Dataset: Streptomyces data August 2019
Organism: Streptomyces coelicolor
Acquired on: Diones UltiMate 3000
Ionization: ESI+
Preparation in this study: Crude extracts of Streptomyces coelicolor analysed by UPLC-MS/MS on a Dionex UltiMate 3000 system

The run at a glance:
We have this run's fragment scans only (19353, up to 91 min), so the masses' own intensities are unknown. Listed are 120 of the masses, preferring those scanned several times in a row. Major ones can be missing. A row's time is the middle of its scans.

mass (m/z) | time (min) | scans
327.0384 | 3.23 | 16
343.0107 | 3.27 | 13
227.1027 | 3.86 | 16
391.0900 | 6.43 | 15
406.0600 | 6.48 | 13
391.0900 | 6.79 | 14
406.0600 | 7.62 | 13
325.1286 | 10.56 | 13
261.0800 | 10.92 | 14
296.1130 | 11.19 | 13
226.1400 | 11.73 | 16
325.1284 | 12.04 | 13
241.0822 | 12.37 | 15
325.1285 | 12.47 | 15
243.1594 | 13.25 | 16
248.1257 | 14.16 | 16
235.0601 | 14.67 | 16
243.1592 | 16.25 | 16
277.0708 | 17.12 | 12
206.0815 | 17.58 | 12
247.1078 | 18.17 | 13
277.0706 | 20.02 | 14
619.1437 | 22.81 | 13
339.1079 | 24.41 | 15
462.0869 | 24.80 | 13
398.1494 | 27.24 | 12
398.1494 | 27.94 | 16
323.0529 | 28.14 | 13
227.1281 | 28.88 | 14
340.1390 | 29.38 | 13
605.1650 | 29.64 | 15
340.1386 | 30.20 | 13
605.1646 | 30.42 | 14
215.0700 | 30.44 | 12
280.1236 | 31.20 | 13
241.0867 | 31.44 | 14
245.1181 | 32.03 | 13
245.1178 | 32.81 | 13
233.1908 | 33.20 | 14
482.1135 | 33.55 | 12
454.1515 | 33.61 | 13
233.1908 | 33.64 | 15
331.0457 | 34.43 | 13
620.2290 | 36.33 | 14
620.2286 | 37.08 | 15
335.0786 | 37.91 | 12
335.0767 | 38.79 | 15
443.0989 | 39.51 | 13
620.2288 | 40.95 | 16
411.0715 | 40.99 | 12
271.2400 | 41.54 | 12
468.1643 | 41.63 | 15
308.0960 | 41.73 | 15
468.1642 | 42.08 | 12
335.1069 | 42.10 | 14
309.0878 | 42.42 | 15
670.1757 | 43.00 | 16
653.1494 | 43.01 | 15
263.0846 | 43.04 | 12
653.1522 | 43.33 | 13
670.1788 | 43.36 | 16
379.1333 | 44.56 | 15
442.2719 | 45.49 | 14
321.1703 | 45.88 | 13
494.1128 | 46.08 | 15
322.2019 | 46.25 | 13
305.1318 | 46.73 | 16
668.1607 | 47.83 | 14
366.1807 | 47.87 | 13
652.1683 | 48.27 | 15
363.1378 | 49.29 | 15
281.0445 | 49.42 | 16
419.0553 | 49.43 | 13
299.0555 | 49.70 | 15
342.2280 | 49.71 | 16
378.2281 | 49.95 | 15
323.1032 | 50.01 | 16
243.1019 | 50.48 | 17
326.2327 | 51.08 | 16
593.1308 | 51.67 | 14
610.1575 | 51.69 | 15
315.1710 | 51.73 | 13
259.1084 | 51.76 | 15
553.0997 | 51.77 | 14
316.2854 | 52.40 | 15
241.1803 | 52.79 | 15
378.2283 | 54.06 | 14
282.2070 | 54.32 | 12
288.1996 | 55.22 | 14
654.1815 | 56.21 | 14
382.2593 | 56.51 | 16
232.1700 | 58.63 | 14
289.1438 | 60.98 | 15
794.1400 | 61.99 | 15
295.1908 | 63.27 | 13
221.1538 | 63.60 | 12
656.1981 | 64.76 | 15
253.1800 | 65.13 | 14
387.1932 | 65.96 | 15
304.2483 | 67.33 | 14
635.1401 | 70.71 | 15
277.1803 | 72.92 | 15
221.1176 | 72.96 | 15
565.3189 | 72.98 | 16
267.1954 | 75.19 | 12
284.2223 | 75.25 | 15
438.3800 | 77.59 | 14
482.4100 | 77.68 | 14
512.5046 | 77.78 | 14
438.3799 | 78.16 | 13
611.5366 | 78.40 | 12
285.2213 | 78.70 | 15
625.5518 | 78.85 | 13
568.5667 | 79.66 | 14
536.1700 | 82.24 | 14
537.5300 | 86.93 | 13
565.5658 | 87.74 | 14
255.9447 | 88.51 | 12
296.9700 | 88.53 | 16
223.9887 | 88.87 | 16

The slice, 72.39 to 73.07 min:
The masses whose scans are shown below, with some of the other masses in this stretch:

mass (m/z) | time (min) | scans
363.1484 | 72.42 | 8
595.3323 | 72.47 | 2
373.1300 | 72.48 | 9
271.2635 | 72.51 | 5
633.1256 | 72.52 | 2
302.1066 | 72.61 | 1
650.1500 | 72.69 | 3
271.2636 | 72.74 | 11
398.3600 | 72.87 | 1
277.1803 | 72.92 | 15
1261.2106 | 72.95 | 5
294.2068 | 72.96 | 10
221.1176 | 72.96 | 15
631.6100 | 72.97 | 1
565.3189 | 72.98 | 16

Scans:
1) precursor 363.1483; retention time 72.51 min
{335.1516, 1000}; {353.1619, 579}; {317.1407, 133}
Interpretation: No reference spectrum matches. No confident formula. Neutral losses: CO to 335.1516, CH2O2 to 317.1407.

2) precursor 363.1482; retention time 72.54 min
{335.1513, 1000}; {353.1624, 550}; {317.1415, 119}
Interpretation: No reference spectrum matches. No confident formula. Neutral losses: CO to 335.1513, CH2O2 to 317.1415.

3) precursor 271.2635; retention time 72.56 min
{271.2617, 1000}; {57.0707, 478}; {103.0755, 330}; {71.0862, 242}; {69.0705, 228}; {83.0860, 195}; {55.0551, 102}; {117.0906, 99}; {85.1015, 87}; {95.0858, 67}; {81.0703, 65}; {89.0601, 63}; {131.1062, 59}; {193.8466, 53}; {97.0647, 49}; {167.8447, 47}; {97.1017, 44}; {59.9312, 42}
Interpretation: Ion C17H35O2+, likely [M+H]+ of C17H34O2; structure open.
Candidates for C17H34O2 [M+H]+, with the chance of each: Methyl hexadecanoate, CCCCCCCCCCCCCCCC(=O)OC, p=37%; not listed, p=63%
Annotated peaks: 271.2617 = C17H35O2+ (precursor); 131.1062 = C7H15O2+ loss of C10H20; 117.0906 = C6H13O2+ loss of C11H22; 103.0755 = C5H11O2+ loss of C12H24; 97.1017 = C7H13+ loss of C10H22O2; 97.0647 = C6H9O+; 95.0858 = C7H11+; 85.1015 = C6H13+ loss of C11H22O2; 83.0860 = C6H11+ loss of C11H24O2; 81.0703 = C6H9+; 71.0862 = C5H11+; 69.0705 = C5H9+; 57.0707 = C4H9+; 55.0551 = C4H7+

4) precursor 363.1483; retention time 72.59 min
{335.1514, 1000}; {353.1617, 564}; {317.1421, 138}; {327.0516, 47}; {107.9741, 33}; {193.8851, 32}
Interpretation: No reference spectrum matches. No confident formula. Neutral losses: CO to 335.1514, CH2O2 to 317.1421.

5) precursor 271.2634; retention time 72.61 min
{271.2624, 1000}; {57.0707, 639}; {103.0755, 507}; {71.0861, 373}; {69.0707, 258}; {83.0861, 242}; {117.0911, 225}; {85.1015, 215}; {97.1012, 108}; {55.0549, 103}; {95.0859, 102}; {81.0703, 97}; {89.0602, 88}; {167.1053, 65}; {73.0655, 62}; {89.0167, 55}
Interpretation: Ion C17H35O2+, likely [M+H]+ of C17H34O2; structure open.
Candidates for C17H34O2 [M+H]+, with the chance of each: Methyl hexadecanoate, CCCCCCCCCCCCCCCC(=O)OC, p=37%; not listed, p=63%
Annotated peaks: 271.2624 = C17H35O2+ (precursor); 117.0911 = C6H13O2+ loss of C11H22; 103.0755 = C5H11O2+ loss of C12H24; 97.1012 = C7H13+ loss of C10H22O2; 95.0859 = C7H11+; 85.1015 = C6H13+ loss of C11H22O2; 83.0861 = C6H11+ loss of C11H24O2; 81.0703 = C6H9+; 73.0655 = C4H9O+ loss of C13H26O; 71.0861 = C5H11+; 69.0707 = C5H9+; 57.0707 = C4H9+; 55.0549 = C4H7+

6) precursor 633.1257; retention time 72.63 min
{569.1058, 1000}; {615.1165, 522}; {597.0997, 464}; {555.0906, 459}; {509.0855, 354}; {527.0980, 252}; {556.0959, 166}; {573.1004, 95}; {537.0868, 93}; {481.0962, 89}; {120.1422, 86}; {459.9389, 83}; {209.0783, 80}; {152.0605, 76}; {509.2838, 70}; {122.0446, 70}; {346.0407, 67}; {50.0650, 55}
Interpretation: Ion formula C32H25O14+; adduct and structure open.
Annotated peaks: 597.0997 = C32H21O12+ loss of 2 H2O; 573.1004 = C30H21O12+ loss of C2H4O2; 569.1058 = C31H21O11+ loss of CH2O2 + H2O; 555.0906 = C30H19O11+ loss of C2H6O3; 527.0980 = C29H19O10+ loss of C3H6O4; 509.0855 = C29H17O9+ loss of C3H8O5

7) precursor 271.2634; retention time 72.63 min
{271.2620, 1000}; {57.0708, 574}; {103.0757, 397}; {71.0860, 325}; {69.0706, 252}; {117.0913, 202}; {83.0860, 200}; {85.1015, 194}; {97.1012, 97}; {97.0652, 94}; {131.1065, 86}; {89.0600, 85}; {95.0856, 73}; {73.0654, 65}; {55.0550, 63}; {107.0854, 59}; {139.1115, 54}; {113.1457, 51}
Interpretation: Ion C17H35O2+, likely [M+H]+ of C17H34O2; structure open.
Candidates for C17H34O2 [M+H]+, with the chance of each: Methyl hexadecanoate, CCCCCCCCCCCCCCCC(=O)OC, p=37%; not listed, p=63%
Annotated peaks: 271.2620 = C17H35O2+ (precursor); 139.1115 = C9H15O+; 131.1065 = C7H15O2+ loss of C10H20; 117.0913 = C6H13O2+ loss of C11H22; 107.0854 = C8H11+; 103.0757 = C5H11O2+ loss of C12H24; 97.1012 = C7H13+ loss of C10H22O2; 97.0652 = C6H9O+; 95.0856 = C7H11+; 85.1015 = C6H13+ loss of C11H22O2; 83.0860 = C6H11+ loss of C11H24O2; 73.0654 = C4H9O+ loss of C13H26O; 71.0860 = C5H11+; 69.0706 = C5H9+; 55.0550 = C4H7+

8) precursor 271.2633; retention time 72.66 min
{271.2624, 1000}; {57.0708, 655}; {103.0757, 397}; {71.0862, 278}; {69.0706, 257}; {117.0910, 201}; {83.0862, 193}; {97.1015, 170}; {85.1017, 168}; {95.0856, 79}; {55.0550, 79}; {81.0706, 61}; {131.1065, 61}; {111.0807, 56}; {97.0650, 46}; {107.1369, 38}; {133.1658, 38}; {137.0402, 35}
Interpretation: Ion C17H35O2+, likely [M+H]+ of C17H34O2; structure open.
Candidates for C17H34O2 [M+H]+, with the chance of each: Methyl hexadecanoate, CCCCCCCCCCCCCCCC(=O)OC, p=37%; not listed, p=63%
Annotated peaks: 271.2624 = C17H35O2+ (precursor); 131.1065 = C7H15O2+ loss of C10H20; 117.0910 = C6H13O2+ loss of C11H22; 111.0807 = C7H11O+; 103.0757 = C5H11O2+ loss of C12H24; 97.1015 = C7H13+ loss of C10H22O2; 97.0650 = C6H9O+; 95.0856 = C7H11+; 85.1017 = C6H13+ loss of C11H22O2; 83.0862 = C6H11+ loss of C11H24O2; 81.0706 = C6H9+; 71.0862 = C5H11+; 69.0706 = C5H9+; 57.0708 = C4H9+; 55.0550 = C4H7+

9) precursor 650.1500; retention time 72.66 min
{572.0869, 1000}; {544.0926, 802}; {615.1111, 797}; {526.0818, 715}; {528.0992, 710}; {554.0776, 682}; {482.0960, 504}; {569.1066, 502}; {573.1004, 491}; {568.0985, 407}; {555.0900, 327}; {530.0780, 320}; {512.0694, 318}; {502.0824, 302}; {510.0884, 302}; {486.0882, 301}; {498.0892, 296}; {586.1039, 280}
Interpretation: Best ion formula, uncertain: C32H28NO14+. This ion alone may not settle the call.

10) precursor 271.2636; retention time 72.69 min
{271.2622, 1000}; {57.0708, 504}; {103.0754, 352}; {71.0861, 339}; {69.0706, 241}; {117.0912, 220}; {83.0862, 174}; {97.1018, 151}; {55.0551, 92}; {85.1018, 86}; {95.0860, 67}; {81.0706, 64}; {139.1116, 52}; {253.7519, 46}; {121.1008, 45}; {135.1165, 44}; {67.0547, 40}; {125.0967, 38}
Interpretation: Ion C17H35O2+, likely [M+H]+ of C17H34O2; structure open.
Candidates for C17H34O2 [M+H]+, with the chance of each: Methyl hexadecanoate, CCCCCCCCCCCCCCCC(=O)OC, p=37%; not listed, p=63%
Annotated peaks: 271.2622 = C17H35O2+ (precursor); 139.1116 = C9H15O+; 135.1165 = C10H15+; 125.0967 = C8H13O+; 121.1008 = C9H13+; 117.0912 = C6H13O2+ loss of C11H22; 103.0754 = C5H11O2+ loss of C12H24; 97.1018 = C7H13+ loss of C10H22O2; 95.0860 = C7H11+; 85.1018 = C6H13+ loss of C11H22O2; 83.0862 = C6H11+ loss of C11H24O2; 81.0706 = C6H9+; 71.0861 = C5H11+; 69.0706 = C5H9+; 67.0547 = C5H7+; 57.0708 = C4H9+; 55.0551 = C4H7+

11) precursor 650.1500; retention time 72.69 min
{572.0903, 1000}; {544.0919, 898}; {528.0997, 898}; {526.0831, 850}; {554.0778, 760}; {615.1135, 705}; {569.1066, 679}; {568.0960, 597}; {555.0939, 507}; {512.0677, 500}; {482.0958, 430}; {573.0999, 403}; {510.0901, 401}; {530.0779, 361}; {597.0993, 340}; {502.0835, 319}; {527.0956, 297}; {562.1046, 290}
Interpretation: Best ion formula, uncertain: C32H28NO14+. This ion alone may not settle the call.

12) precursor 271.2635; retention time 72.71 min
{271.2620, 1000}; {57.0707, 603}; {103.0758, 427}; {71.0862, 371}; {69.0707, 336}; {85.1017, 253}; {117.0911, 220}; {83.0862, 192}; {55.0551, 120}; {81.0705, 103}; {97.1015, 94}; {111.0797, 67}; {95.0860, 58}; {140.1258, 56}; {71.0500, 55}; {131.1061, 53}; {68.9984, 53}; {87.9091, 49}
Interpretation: Ion C17H35O2+, likely [M+H]+ of C17H34O2; structure open. Likely class: Fatty Acyls.
Candidates for C17H34O2 [M+H]+, with the chance of each: Methyl hexadecanoate, CCCCCCCCCCCCCCCC(=O)OC, p=37%; not listed, p=63%
Annotated peaks: 271.2620 = C17H35O2+ (precursor); 131.1061 = C7H15O2+ loss of C10H20; 117.0911 = C6H13O2+ loss of C11H22; 111.0797 = C7H11O+; 103.0758 = C5H11O2+ loss of C12H24; 97.1015 = C7H13+ loss of C10H22O2; 95.0860 = C7H11+; 85.1017 = C6H13+ loss of C11H22O2; 83.0862 = C6H11+ loss of C11H24O2; 81.0705 = C6H9+; 71.0862 = C5H11+; 71.0500 = C4H7O+; 69.0707 = C5H9+; 57.0707 = C4H9+; 55.0551 = C4H7+

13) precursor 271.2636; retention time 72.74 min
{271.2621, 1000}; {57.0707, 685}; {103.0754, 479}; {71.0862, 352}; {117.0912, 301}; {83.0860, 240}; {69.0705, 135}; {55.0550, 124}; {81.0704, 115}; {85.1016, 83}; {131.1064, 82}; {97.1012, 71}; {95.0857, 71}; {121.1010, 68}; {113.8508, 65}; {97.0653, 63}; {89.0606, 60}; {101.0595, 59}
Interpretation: Ion C17H35O2+, likely [M+H]+ of C17H34O2; structure open. Likely class: Fatty Acyls.
Candidates for C17H34O2 [M+H]+, with the chance of each: Methyl hexadecanoate, CCCCCCCCCCCCCCCC(=O)OC, p=37%; not listed, p=63%
Annotated peaks: 271.2621 = C17H35O2+ (precursor); 131.1064 = C7H15O2+ loss of C10H20; 121.1010 = C9H13+; 117.0912 = C6H13O2+ loss of C11H22; 103.0754 = C5H11O2+ loss of C12H24; 101.0595 = C5H9O2+ loss of C12H26; 97.1012 = C7H13+ loss of C10H22O2; 97.0653 = C6H9O+; 95.0857 = C7H11+; 85.1016 = C6H13+ loss of C11H22O2; 83.0860 = C6H11+ loss of C11H24O2; 81.0704 = C6H9+; 71.0862 = C5H11+; 69.0705 = C5H9+; 57.0707 = C4H9+; 55.0550 = C4H7+

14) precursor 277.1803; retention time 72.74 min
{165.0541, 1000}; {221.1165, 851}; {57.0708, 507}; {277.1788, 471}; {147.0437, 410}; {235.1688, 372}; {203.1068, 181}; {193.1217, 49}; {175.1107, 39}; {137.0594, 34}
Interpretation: [M+H]+ of C17H24O3; best candidate, uncertain: 3,5-Di-tert-butyl-4-hydroxycinnamic acid, (E)-, CC(C)(C)c1cc(C=CC(=O)O)cc(C(C)(C)C)c1O. Likely class: Cinnamic acids and derivatives.
Candidates for C17H24O3 [M+H]+, with the chance of each: 3,5-Di-tert-butyl-4-hydroxycinnamic acid, (E)-, CC(C)(C)c1cc(C=CC(=O)O)cc(C(C)(C)C)c1O, p=70%; 6,8-ditert-butyl-2-hydroxy-2,3-dihydrochromen-4-one, CC(C)(C)c1cc2c(c(C(C)(C)C)c1)OC(O)CC2=O, p=4%; not listed, p=26%
Annotated peaks: 277.1788 = C17H25O3+ (precursor); 235.1688 = C15H23O2+ loss of C2H2O; 221.1165 = C13H17O3+ loss of C4H8; 203.1068 = C13H15O2+ loss of C4H10O; 193.1217 = C12H17O2+ loss of C5H8O; 165.0541 = C9H9O3+ loss of C8H16; 147.0437 = C9H7O2+ loss of C8H18O; 57.0708 = C4H9+

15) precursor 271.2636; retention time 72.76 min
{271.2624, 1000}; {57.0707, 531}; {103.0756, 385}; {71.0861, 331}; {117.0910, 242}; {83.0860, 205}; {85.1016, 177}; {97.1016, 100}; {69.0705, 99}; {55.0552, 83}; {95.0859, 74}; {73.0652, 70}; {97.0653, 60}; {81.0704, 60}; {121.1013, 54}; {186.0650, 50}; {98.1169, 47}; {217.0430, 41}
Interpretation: Ion C17H35O2+, likely [M+H]+ of C17H34O2; structure open.
Candidates for C17H34O2 [M+H]+, with the chance of each: Methyl hexadecanoate, CCCCCCCCCCCCCCCC(=O)OC, p=37%; not listed, p=63%
Annotated peaks: 271.2624 = C17H35O2+ (precursor); 121.1013 = C9H13+; 117.0910 = C6H13O2+ loss of C11H22; 103.0756 = C5H11O2+ loss of C12H24; 97.1016 = C7H13+ loss of C10H22O2; 97.0653 = C6H9O+; 95.0859 = C7H11+; 85.1016 = C6H13+ loss of C11H22O2; 83.0860 = C6H11+ loss of C11H24O2; 81.0704 = C6H9+; 73.0652 = C4H9O+ loss of C13H26O; 71.0861 = C5H11+; 69.0705 = C5H9+; 57.0707 = C4H9+

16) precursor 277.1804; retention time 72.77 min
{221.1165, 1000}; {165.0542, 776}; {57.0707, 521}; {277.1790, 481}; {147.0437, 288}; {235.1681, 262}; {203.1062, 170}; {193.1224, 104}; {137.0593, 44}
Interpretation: [M+H]+ of C17H24O3; best candidate, uncertain: 3,5-Di-tert-butyl-4-hydroxycinnamic acid, (E)-, CC(C)(C)c1cc(C=CC(=O)O)cc(C(C)(C)C)c1O. Likely class: Cinnamic acids and derivatives.
Candidates for C17H24O3 [M+H]+, with the chance of each: 3,5-Di-tert-butyl-4-hydroxycinnamic acid, (E)-, CC(C)(C)c1cc(C=CC(=O)O)cc(C(C)(C)C)c1O, p=70%; 6,8-ditert-butyl-2-hydroxy-2,3-dihydrochromen-4-one, CC(C)(C)c1cc2c(c(C(C)(C)C)c1)OC(O)CC2=O, p=4%; not listed, p=26%
Annotated peaks: 277.1790 = C17H25O3+ (precursor); 235.1681 = C15H23O2+ loss of C2H2O; 221.1165 = C13H17O3+ loss of C4H8; 203.1062 = C13H15O2+ loss of C4H10O; 193.1224 = C12H17O2+ loss of C5H8O; 165.0542 = C9H9O3+ loss of C8H16; 147.0437 = C9H7O2+ loss of C8H18O; 137.0593 = C8H9O2+ loss of C9H16O; 57.0707 = C4H9+

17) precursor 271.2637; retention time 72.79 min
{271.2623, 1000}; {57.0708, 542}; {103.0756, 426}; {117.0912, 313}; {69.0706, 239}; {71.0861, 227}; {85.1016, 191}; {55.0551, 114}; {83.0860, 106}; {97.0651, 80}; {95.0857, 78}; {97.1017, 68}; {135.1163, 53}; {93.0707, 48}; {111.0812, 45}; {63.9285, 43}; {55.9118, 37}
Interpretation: Ion C17H35O2+, likely [M+H]+ of C17H34O2; structure open.
Candidates for C17H34O2 [M+H]+, with the chance of each: Methyl hexadecanoate, CCCCCCCCCCCCCCCC(=O)OC, p=37%; not listed, p=63%
Annotated peaks: 271.2623 = C17H35O2+ (precursor); 135.1163 = C10H15+; 117.0912 = C6H13O2+ loss of C11H22; 111.0812 = C7H11O+; 103.0756 = C5H11O2+ loss of C12H24; 97.1017 = C7H13+ loss of C10H22O2; 97.0651 = C6H9O+; 95.0857 = C7H11+; 93.0707 = C7H9+; 85.1016 = C6H13+ loss of C11H22O2; 83.0860 = C6H11+ loss of C11H24O2; 71.0861 = C5H11+; 69.0706 = C5H9+; 55.0551 = C4H7+

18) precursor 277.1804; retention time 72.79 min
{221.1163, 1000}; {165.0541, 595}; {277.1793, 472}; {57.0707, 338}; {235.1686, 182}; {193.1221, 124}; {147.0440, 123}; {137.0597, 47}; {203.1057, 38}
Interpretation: Ion formula C17H25O3+; adduct and structure open. Likely class: Cinnamic acids and derivatives.
Annotated peaks: 277.1793 = C17H25O3+ (precursor); 235.1686 = C15H23O2+ loss of C2H2O; 221.1163 = C13H17O3+ loss of C4H8; 193.1221 = C12H17O2+ loss of C5H8O; 165.0541 = C9H9O3+ loss of C8H16; 147.0440 = C9H7O2+ loss of C8H18O; 137.0597 = C8H9O2+ loss of C9H16O; 57.0707 = C4H9+

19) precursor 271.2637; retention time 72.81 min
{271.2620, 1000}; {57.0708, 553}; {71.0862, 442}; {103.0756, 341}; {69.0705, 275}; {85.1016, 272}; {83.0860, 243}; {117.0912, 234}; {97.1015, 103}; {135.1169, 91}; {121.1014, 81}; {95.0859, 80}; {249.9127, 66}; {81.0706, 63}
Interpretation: Ion C17H35O2+, likely [M+H]+ of C17H34O2; structure open. Likely class: Fatty Acyls.
Candidates for C17H34O2 [M+H]+, with the chance of each: Methyl hexadecanoate, CCCCCCCCCCCCCCCC(=O)OC, p=37%; not listed, p=63%
Annotated peaks: 271.2620 = C17H35O2+ (precursor); 135.1169 = C10H15+; 121.1014 = C9H13+; 117.0912 = C6H13O2+ loss of C11H22; 103.0756 = C5H11O2+ loss of C12H24; 97.1015 = C7H13+ loss of C10H22O2; 95.0859 = C7H11+; 85.1016 = C6H13+ loss of C11H22O2; 83.0860 = C6H11+ loss of C11H24O2; 81.0706 = C6H9+; 71.0862 = C5H11+; 69.0705 = C5H9+; 57.0708 = C4H9+

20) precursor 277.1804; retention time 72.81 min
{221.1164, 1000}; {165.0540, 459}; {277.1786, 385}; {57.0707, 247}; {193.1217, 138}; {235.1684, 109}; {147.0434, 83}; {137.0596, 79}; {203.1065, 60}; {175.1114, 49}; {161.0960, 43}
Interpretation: Ion formula C17H25O3+; adduct and structure open. Likely class: Cinnamic acids and derivatives.
Annotated peaks: 277.1786 = C17H25O3+ (precursor); 235.1684 = C15H23O2+ loss of C2H2O; 221.1164 = C13H17O3+ loss of C4H8; 203.1065 = C13H15O2+ loss of C4H10O; 193.1217 = C12H17O2+ loss of C5H8O; 175.1114 = C12H15O+ loss of C5H10O2; 165.0540 = C9H9O3+ loss of C8H16; 161.0960 = C11H13O+ loss of C6H12O2; 147.0434 = C9H7O2+ loss of C8H18O; 137.0596 = C8H9O2+ loss of C9H16O; 57.0707 = C4H9+

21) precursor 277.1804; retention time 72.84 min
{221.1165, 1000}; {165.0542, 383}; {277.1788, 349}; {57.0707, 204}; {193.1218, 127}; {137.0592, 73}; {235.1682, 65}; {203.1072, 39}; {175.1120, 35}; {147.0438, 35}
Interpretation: Ion formula C17H25O3+; adduct and structure open. A better scan would help confirm this.
Annotated peaks: 277.1788 = C17H25O3+ (precursor); 235.1682 = C15H23O2+ loss of C2H2O; 221.1165 = C13H17O3+ loss of C4H8; 193.1218 = C12H17O2+ loss of C5H8O; 165.0542 = C9H9O3+ loss of C8H16; 137.0592 = C8H9O2+ loss of C9H16O; 57.0707 = C4H9+

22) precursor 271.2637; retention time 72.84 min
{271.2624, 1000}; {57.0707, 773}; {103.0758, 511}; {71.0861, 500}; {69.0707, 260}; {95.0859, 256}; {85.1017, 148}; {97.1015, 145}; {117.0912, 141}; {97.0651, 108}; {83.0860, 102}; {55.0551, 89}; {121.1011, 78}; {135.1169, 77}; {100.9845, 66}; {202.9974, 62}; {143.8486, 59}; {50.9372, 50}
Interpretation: Ion C17H35O2+, likely [M+H]+ of C17H34O2; structure open. Likely class: Fatty Acyls.
Candidates for C17H34O2 [M+H]+, with the chance of each: Methyl hexadecanoate, CCCCCCCCCCCCCCCC(=O)OC, p=37%; not listed, p=63%
Annotated peaks: 271.2624 = C17H35O2+ (precursor); 135.1169 = C10H15+; 121.1011 = C9H13+; 117.0912 = C6H13O2+ loss of C11H22; 103.0758 = C5H11O2+ loss of C12H24; 97.1015 = C7H13+ loss of C10H22O2; 97.0651 = C6H9O+; 95.0859 = C7H11+; 85.1017 = C6H13+ loss of C11H22O2; 83.0860 = C6H11+ loss of C11H24O2; 71.0861 = C5H11+; 69.0707 = C5H9+; 57.0707 = C4H9+; 55.0551 = C4H7+

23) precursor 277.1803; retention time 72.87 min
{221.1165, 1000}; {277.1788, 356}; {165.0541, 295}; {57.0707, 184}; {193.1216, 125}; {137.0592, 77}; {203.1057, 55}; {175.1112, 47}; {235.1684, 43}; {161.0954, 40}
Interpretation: Ion C17H25O3+, likely [M+H]+ of C17H24O3; structure open.
Annotated peaks: 277.1788 = C17H25O3+ (precursor); 235.1684 = C15H23O2+ loss of C2H2O; 221.1165 = C13H17O3+ loss of C4H8; 203.1057 = C13H15O2+ loss of C4H10O; 193.1216 = C12H17O2+ loss of C5H8O; 175.1112 = C12H15O+ loss of C5H10O2; 165.0541 = C9H9O3+ loss of C8H16; 137.0592 = C8H9O2+ loss of C9H16O; 57.0707 = C4H9+

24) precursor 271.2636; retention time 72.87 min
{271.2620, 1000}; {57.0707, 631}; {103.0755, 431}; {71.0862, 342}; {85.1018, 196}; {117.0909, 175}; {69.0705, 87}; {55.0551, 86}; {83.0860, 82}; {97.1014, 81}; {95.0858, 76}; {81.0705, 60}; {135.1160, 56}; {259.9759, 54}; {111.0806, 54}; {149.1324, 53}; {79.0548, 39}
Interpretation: Ion C17H35O2+, likely [M+H]+ of C17H34O2; structure open.
Candidates for C17H34O2 [M+H]+, with the chance of each: Methyl hexadecanoate, CCCCCCCCCCCCCCCC(=O)OC, p=37%; not listed, p=63%
Annotated peaks: 271.2620 = C17H35O2+ (precursor); 149.1324 = C11H17+; 135.1160 = C10H15+; 117.0909 = C6H13O2+ loss of C11H22; 111.0806 = C7H11O+; 103.0755 = C5H11O2+ loss of C12H24; 97.1014 = C7H13+ loss of C10H22O2; 95.0858 = C7H11+; 85.1018 = C6H13+ loss of C11H22O2; 83.0860 = C6H11+ loss of C11H24O2; 81.0705 = C6H9+; 79.0548 = C6H7+; 71.0862 = C5H11+; 69.0705 = C5H9+; 57.0707 = C4H9+; 55.0551 = C4H7+

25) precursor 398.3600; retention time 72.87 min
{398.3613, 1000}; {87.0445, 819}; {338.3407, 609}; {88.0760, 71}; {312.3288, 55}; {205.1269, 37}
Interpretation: Best ion formula, uncertain: C24H48NO3+.
Annotated peaks: 398.3613 = C24H48NO3+ (precursor); 338.3407 = C22H44NO+ loss of C2H4O2; 88.0760 = C4H10NO+; 87.0445 = C4H7O2+

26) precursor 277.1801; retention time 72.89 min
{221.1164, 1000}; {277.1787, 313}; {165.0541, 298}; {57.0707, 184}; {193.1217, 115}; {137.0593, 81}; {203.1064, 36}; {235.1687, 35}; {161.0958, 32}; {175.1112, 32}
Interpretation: Ion formula C17H25O3+; adduct and structure open.
Annotated peaks: 277.1787 = C17H25O3+ (precursor); 221.1164 = C13H17O3+ loss of C4H8; 193.1217 = C12H17O2+ loss of C5H8O; 165.0541 = C9H9O3+ loss of C8H16; 137.0593 = C8H9O2+ loss of C9H16O; 57.0707 = C4H9+

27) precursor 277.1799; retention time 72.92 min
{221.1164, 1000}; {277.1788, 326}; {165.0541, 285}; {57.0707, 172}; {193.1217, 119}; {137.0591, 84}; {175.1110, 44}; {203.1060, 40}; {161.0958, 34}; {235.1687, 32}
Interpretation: Ion formula C17H25O3+; adduct and structure open.
Annotated peaks: 277.1788 = C17H25O3+ (precursor); 221.1164 = C13H17O3+ loss of C4H8; 193.1217 = C12H17O2+ loss of C5H8O; 175.1110 = C12H15O+ loss of C5H10O2; 165.0541 = C9H9O3+ loss of C8H16; 137.0591 = C8H9O2+ loss of C9H16O; 57.0707 = C4H9+

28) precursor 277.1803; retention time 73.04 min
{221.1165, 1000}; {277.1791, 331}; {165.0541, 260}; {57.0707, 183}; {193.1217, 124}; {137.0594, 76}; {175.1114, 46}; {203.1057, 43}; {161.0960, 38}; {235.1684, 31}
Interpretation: Ion formula C17H25O3+; adduct and structure open.
Annotated peaks: 277.1791 = C17H25O3+ (precursor); 221.1165 = C13H17O3+ loss of C4H8; 203.1057 = C13H15O2+ loss of C4H10O; 193.1217 = C12H17O2+ loss of C5H8O; 175.1114 = C12H15O+ loss of C5H10O2; 165.0541 = C9H9O3+ loss of C8H16; 137.0594 = C8H9O2+ loss of C9H16O; 57.0707 = C4H9+

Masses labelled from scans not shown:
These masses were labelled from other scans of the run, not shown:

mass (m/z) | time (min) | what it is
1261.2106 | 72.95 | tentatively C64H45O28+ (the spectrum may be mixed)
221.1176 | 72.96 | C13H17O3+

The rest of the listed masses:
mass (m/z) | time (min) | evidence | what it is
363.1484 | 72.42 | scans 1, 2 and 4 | unassigned
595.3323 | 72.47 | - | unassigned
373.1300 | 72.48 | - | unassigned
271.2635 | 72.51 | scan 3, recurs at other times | probably C17H34O2 [M+H]+ (perhaps background, or a peak's tail)
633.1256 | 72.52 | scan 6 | C32H25O14+
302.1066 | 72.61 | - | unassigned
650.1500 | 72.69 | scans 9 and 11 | tentatively C32H28NO14+
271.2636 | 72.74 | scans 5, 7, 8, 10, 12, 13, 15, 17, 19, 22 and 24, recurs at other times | probably C17H34O2 [M+H]+ (perhaps background, or a peak's tail)
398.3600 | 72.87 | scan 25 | tentatively C24H48NO3+
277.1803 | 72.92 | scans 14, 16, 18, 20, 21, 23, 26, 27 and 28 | tentatively 3,5-Di-tert-butyl-4-hydroxycinnamic acid, (E)-, C17H24O3 [M+H]+, usually a lab contaminant
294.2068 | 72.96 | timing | probably [M+NH4]+ of the molecule that gives 277.1803 (C17H24O3), usually a lab contaminant
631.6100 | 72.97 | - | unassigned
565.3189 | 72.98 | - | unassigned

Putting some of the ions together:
- At 72.92 min, 2 masses probably come from one molecule, tentatively 3,5-Di-tert-butyl-4-hydroxycinnamic acid, (E)- (C17H24O3), usually a lab contaminant: 277.1803 [M+H]+ and 294.2068 [M+NH4]+.